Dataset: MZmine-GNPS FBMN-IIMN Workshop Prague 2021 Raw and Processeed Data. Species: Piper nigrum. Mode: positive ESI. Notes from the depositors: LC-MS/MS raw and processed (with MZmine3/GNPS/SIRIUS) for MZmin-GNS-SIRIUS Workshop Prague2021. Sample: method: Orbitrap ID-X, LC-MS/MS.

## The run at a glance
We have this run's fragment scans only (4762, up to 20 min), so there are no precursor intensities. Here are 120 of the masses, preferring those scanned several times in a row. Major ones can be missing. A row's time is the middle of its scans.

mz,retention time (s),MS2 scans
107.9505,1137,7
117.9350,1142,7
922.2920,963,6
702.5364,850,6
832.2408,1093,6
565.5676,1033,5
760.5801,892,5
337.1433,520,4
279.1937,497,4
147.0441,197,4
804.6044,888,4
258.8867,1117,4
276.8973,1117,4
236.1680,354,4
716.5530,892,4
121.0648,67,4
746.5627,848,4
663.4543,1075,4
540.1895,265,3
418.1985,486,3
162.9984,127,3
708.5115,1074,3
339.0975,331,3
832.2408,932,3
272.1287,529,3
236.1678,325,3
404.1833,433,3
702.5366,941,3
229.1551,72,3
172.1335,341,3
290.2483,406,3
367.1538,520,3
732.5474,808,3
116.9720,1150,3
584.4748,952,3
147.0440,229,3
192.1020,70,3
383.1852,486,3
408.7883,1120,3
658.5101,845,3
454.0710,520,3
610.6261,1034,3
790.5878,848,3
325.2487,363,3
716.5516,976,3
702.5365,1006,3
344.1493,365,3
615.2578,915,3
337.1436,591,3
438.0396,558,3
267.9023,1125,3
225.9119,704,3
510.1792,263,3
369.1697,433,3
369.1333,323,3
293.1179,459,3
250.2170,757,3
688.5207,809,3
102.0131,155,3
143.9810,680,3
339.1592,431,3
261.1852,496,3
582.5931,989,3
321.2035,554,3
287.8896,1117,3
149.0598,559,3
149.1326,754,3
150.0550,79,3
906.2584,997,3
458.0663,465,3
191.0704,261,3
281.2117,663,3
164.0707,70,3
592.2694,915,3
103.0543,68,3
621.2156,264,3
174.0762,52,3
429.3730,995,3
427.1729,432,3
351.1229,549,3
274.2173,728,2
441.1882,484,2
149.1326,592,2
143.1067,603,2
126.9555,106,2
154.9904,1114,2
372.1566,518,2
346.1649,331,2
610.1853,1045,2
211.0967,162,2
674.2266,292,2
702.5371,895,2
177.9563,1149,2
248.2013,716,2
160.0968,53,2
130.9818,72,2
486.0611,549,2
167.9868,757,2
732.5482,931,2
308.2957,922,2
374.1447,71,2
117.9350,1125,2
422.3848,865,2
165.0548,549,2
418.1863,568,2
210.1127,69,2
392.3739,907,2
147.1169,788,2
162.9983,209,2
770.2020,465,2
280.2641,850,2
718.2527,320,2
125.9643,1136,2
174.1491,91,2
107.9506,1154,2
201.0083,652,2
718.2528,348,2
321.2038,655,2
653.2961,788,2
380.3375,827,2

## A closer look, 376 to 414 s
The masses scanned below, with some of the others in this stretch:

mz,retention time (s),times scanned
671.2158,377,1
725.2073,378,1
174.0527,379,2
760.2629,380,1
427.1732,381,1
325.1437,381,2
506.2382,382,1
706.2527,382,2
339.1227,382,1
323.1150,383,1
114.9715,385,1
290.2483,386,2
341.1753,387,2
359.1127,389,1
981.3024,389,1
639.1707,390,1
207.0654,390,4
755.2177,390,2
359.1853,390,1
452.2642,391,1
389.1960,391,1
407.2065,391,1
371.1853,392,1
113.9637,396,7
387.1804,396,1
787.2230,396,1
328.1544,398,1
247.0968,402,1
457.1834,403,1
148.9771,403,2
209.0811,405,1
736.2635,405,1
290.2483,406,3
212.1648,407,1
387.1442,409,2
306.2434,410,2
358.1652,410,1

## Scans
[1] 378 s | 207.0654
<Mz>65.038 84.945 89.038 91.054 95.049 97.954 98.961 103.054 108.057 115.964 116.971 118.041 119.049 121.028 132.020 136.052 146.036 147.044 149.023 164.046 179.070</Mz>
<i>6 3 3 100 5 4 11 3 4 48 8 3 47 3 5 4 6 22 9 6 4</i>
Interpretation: Sinapic acid, COc1cc(C=CC(=O)O)cc(OC)c1O or a close isomer (C11H12O5, [M+H-H2O]+). Estimated probability 0.94. Likely class: Cinnamic acids and derivatives.
Structure candidates for C11H12O5 [M+H-H2O]+, most likely first: Sinapic acid, COc1cc(C=CC(=O)O)cc(OC)c1O 0.45; not listed 0.55
Peak assignments: m/z 65.038 C5H5+; m/z 91.054 C7H7+; m/z 95.049 C6H7O+; m/z 119.049 C8H7O+ (C3H4O3 lost); m/z 147.044 C9H7O2+ (C2H4O2 lost); m/z 149.023 C8H5O3+ (C3H6O lost)

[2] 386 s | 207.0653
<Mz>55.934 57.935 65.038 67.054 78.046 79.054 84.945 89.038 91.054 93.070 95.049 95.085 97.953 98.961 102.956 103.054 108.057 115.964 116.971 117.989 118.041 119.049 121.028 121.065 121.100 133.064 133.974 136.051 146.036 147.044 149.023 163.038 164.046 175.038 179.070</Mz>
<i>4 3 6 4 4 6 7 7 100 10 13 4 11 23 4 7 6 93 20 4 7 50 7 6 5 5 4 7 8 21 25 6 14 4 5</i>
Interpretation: The ion is C11H11O4+. Estimated probability 1.00.
Peak assignments: m/z 65.038 C5H5+; m/z 79.054 C6H7+; m/z 89.038 C7H5+; m/z 91.054 C7H7+; m/z 93.070 C7H9+; m/z 95.049 C6H7O+; m/z 103.054 C8H7+; m/z 119.049 C8H7O+ (C3H4O3 lost); m/z 121.028 C7H5O2+ (C4H6O2 lost); m/z 121.065 C8H9O+ (C3H2O3 lost); m/z 133.064 C9H9O+ (C2H2O3 lost); m/z 147.044 C9H7O2+ (C2H4O2 lost); m/z 149.023 C8H5O3+ (C3H6O lost); m/z 163.038 C9H7O3+ (C2H4O lost); m/z 164.046 C9H8O3+•; m/z 179.070 C10H11O3+ (CO lost)

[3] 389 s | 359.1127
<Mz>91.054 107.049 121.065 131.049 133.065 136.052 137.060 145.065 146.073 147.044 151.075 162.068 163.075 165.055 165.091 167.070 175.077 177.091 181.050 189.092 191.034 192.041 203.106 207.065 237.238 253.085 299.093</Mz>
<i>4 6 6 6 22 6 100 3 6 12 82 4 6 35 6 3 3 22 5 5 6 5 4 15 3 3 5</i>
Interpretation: Ion formula probably C19H19O7+. Estimated probability 0.70.
Peak assignments: m/z 91.054 C7H7+; m/z 107.049 C7H7O+; m/z 121.065 C8H9O+; m/z 131.049 C9H7O+; m/z 133.065 C9H9O+; m/z 137.060 C8H9O2+; m/z 147.044 C9H7O2+; m/z 151.075 C9H11O2+; m/z 163.075 C10H11O2+; m/z 165.055 C9H9O3+; m/z 165.091 C10H13O2+; m/z 177.091 C11H13O2+; m/z 181.050 C9H9O4+; m/z 191.034 C10H7O4+; m/z 203.106 C13H15O2+; m/z 207.065 C11H11O4+

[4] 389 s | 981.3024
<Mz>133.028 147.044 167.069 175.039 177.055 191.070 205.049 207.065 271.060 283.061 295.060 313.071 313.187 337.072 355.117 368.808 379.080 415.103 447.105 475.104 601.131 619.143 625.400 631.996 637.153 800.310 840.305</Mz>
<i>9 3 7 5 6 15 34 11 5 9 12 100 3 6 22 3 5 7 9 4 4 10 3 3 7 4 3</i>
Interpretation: Ion formula probably C48H53O22+. Estimated probability 0.72.
Peak assignments: m/z 133.028 C8H5O2+; m/z 167.069 C9H11O3+; m/z 175.039 C10H7O3+; m/z 177.055 C10H9O3+; m/z 191.070 C11H11O3+; m/z 205.049 C11H9O4+; m/z 207.065 C11H11O4+; m/z 271.060 C15H11O5+; m/z 295.060 C17H11O5+; m/z 313.071 C17H13O6+; m/z 355.117 C20H19O6+; m/z 379.080 C21H15O7+; m/z 415.103 C21H19O9+; m/z 447.105 C25H19O8+; m/z 601.131 C32H25O12+; m/z 619.143 C32H27O13+; m/z 637.153 C32H29O14+

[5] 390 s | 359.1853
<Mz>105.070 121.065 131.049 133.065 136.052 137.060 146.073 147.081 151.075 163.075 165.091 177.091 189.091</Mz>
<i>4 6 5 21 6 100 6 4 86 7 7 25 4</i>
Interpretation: Level 3: related to the [M+H-H2O]+ ion of Secoisolariciresinol, COc1cc(CC(CO)C(CO)Cc2ccc(O)c(OC)c2)ccc1O, with +CH2 (+14.0157 Da). Ion formula C21H27O5+. Probably one more CH2 (methylated form or homolog); the site is not known. Treat the relationship as a lead only.
Peak assignments: m/z 105.070 C8H9+; m/z 121.065 C8H9O+; m/z 131.049 C9H7O+; m/z 133.065 C9H9O+; m/z 137.060 C8H9O2+; m/z 147.081 C10H11O+; m/z 151.075 C9H11O2+; m/z 163.075 C10H11O2+; m/z 165.091 C10H13O2+; m/z 177.091 C11H13O2+; m/z 189.091 C12H13O2+

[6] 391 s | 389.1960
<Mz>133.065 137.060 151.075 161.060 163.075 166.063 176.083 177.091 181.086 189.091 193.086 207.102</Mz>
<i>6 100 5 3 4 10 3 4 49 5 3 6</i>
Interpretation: The ion is C22H29O6+. Estimated probability 1.00.
Peak assignments: m/z 133.065 C9H9O+; m/z 137.060 C8H9O2+; m/z 151.075 C9H11O2+; m/z 163.075 C10H11O2+; m/z 166.063 C9H10O3+•; m/z 177.091 C11H13O2+; m/z 181.086 C10H13O3+; m/z 189.091 C12H13O2+; m/z 207.102 C12H15O3+

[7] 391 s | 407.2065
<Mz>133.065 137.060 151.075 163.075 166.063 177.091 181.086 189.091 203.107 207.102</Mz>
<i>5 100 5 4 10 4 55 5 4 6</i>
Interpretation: C22H31O7+; most likely C22H30O7 as [M+H]+. No structure assigned. Estimated probability 1.00.
Structure candidates for C22H30O7 [M+H]+, most likely first: COc1cc(CC(CO)C(CO)Cc2cc(OC)c(OC)c(OC)c2)ccc1O (in silico) 0.22; not listed 0.78
Peak assignments: m/z 133.065 C9H9O+; m/z 137.060 C8H9O2+; m/z 151.075 C9H11O2+; m/z 163.075 C10H11O2+; m/z 166.063 C9H10O3+•; m/z 181.086 C10H13O3+; m/z 189.091 C12H13O2+; m/z 207.102 C12H15O3+

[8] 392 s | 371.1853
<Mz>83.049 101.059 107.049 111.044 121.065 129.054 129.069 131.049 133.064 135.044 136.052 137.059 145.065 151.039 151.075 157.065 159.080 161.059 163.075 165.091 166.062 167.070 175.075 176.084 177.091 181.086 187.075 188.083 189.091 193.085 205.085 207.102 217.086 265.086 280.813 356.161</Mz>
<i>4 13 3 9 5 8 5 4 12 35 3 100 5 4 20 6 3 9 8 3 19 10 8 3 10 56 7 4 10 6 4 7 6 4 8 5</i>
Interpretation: Elutes with scan 7, and together they fit one molecule, C22H30O7, as [M+H]+ there and [M+H-2H2O]+ here. So this ion is probably C22H27O5+.
Structure candidates for C22H28O6 [M+H-H2O]+, most likely first: COc1cc(CC2COCC2Cc2cc(OC)c(OC)c(OC)c2)ccc1O 0.10; not listed 0.90
Peak assignments: m/z 83.049 C5H7O+; m/z 101.059 C5H9O2+; m/z 111.044 C6H7O2+; m/z 121.065 C8H9O+; m/z 129.054 C6H9O3+; m/z 129.069 C10H9+; m/z 133.064 C9H9O+; m/z 135.044 C8H7O2+; m/z 137.059 C8H9O2+; m/z 151.075 C9H11O2+; m/z 157.065 C11H9O+; m/z 161.059 C10H9O2+; m/z 163.075 C10H11O2+; m/z 166.062 C9H10O3+•; m/z 167.070 C9H11O3+; m/z 175.075 C11H11O2+; m/z 177.091 C11H13O2+; m/z 181.086 C10H13O3+; m/z 187.075 C12H11O2+; m/z 189.091 C12H13O2+; m/z 193.085 C11H13O3+; m/z 205.085 C12H13O3+; m/z 207.102 C12H15O3+; m/z 217.086 C13H13O3+

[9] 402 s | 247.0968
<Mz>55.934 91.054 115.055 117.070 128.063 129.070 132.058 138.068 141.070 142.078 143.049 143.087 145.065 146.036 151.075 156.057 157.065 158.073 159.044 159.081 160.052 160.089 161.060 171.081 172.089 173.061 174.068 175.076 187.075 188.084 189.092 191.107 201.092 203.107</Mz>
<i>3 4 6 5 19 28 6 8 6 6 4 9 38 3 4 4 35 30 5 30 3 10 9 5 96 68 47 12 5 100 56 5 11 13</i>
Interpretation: Precursor loses CO2 to 203.107. Low-mass fragments fit 141.070 C11H9+.

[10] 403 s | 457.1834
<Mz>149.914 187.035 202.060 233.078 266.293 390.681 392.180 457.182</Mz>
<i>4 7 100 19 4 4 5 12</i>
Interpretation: Ion formula probably C23H30NaO8+. This ion alone may not settle the call. Estimated probability 0.52.
Peak assignments: m/z 187.035 C9H8NaO3+; m/z 202.060 C10H11NaO3+•; m/z 233.078 C11H14NaO4+; m/z 457.182 precursor

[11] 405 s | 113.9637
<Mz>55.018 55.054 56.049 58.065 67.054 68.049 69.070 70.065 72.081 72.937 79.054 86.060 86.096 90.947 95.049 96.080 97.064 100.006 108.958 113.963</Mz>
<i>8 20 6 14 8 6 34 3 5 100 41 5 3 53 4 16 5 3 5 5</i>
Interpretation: Probably not a sample metabolite as such: iron adduct ion, FeC2H4NO+. Estimated probability 0.97.

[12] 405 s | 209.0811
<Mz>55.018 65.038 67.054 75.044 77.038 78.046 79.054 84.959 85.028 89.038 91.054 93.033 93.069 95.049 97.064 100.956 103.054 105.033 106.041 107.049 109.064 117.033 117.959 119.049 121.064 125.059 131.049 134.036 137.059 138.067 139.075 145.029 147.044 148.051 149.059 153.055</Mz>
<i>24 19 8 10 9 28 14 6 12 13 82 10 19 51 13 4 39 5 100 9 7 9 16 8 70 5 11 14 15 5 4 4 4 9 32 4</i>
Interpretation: The ion is C11H13O4+. Estimated probability 1.00.
Peak assignments: m/z 55.018 C3H3O+; m/z 65.038 C5H5+; m/z 67.054 C5H7+; m/z 75.044 C3H7O2+; m/z 77.038 C6H5+; m/z 78.046 C6H6+•; m/z 79.054 C6H7+; m/z 85.028 C4H5O2+; m/z 89.038 C7H5+; m/z 91.054 C7H7+; m/z 93.033 C6H5O+; m/z 93.069 C7H9+; m/z 95.049 C6H7O+; m/z 97.064 C6H9O+; m/z 103.054 C8H7+; m/z 105.033 C7H5O+; m/z 106.041 C7H6O+•; m/z 107.049 C7H7O+; m/z 109.064 C7H9O+; m/z 117.033 C8H5O+ (C3H8O3 lost); m/z 119.049 C8H7O+ (C3H6O3 lost); m/z 121.064 C8H9O+ (C3H4O3 lost); m/z 125.059 C7H9O2+ (C4H4O2 lost); m/z 131.049 C9H7O+ (C2H6O3 lost); m/z 134.036 C8H6O2+•; m/z 137.059 C8H9O2+ (C3H4O2 lost); m/z 145.029 C9H5O2+; m/z 147.044 C9H7O2+ (C2H6O2 lost); m/z 149.059 C9H9O2+ (C2H4O2 lost)

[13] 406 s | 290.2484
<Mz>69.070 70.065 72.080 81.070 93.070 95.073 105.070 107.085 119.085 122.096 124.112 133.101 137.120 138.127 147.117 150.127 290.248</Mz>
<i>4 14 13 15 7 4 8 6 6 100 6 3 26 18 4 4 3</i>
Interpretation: Ion formula probably C19H32NO+. Estimated probability 0.66.
Peak assignments: m/z 69.070 C5H9+; m/z 70.065 C4H8N+; m/z 72.080 C4H10N+; m/z 81.070 C6H9+; m/z 93.070 C7H9+; m/z 105.070 C8H9+; m/z 107.085 C8H11+; m/z 119.085 C9H11+; m/z 122.096 C8H12N+; m/z 124.112 C8H14N+; m/z 138.127 C9H16N+; m/z 147.117 C11H15+; m/z 290.248 precursor

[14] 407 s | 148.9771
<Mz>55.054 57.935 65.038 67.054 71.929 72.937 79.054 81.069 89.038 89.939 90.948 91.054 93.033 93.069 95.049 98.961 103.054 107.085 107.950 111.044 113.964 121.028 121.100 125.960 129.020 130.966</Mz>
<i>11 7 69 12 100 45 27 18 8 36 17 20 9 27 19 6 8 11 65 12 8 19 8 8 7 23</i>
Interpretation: Likely inorganic or metal-containing ion. Estimated probability 0.80.

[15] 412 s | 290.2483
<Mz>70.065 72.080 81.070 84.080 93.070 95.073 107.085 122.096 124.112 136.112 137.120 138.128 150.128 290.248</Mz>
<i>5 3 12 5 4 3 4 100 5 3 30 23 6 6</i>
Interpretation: Ion formula probably C19H32NO+. Estimated probability 0.66.
Peak assignments: m/z 70.065 C4H8N+; m/z 81.070 C6H9+; m/z 84.080 C5H10N+; m/z 122.096 C8H12N+; m/z 124.112 C8H14N+; m/z 138.128 C9H16N+; m/z 150.128 C10H16N+; m/z 290.248 precursor

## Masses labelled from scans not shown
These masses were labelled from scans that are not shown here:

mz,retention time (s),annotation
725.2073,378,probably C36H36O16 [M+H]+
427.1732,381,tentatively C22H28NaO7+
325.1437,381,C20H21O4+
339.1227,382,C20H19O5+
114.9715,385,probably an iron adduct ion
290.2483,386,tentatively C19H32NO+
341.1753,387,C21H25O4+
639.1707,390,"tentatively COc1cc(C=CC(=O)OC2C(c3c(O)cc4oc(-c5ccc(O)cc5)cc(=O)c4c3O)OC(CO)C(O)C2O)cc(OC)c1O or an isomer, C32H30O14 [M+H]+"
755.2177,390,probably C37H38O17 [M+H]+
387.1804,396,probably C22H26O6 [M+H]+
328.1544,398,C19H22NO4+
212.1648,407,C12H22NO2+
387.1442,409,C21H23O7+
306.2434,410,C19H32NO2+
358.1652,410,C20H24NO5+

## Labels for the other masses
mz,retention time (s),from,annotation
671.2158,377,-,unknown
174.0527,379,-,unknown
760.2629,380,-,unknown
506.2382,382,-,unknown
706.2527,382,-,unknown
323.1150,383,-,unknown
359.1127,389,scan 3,tentatively C19H19O7+
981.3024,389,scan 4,tentatively C48H53O22+
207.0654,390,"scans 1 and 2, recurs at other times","Sinapic acid or an isomer, C11H12O5 [M+H-H2O]+ (perhaps background, or a peak's tail)"
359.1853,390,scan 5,C21H27O5+
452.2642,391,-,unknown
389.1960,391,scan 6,C22H29O6+
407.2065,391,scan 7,probably C22H30O7 [M+H]+
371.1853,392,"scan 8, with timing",probably [M+H-2H2O]+ of the molecule that gives 407.2065 (C22H30O7)
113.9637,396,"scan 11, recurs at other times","probably an iron adduct ion (perhaps background, or a peak's tail)"
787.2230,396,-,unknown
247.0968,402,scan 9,unknown
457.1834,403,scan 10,tentatively C23H30NaO8+
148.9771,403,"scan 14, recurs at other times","probably an inorganic or metal-containing ion (perhaps background, or a peak's tail)"
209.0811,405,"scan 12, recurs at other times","C11H13O4+ (perhaps background, or a peak's tail)"
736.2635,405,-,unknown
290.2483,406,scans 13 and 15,tentatively C19H32NO+

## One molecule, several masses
- At 391 s, 2 masses probably come from one molecule, C22H30O7: 407.2065 [M+H]+ and 371.1853 [M+H-2H2O]+.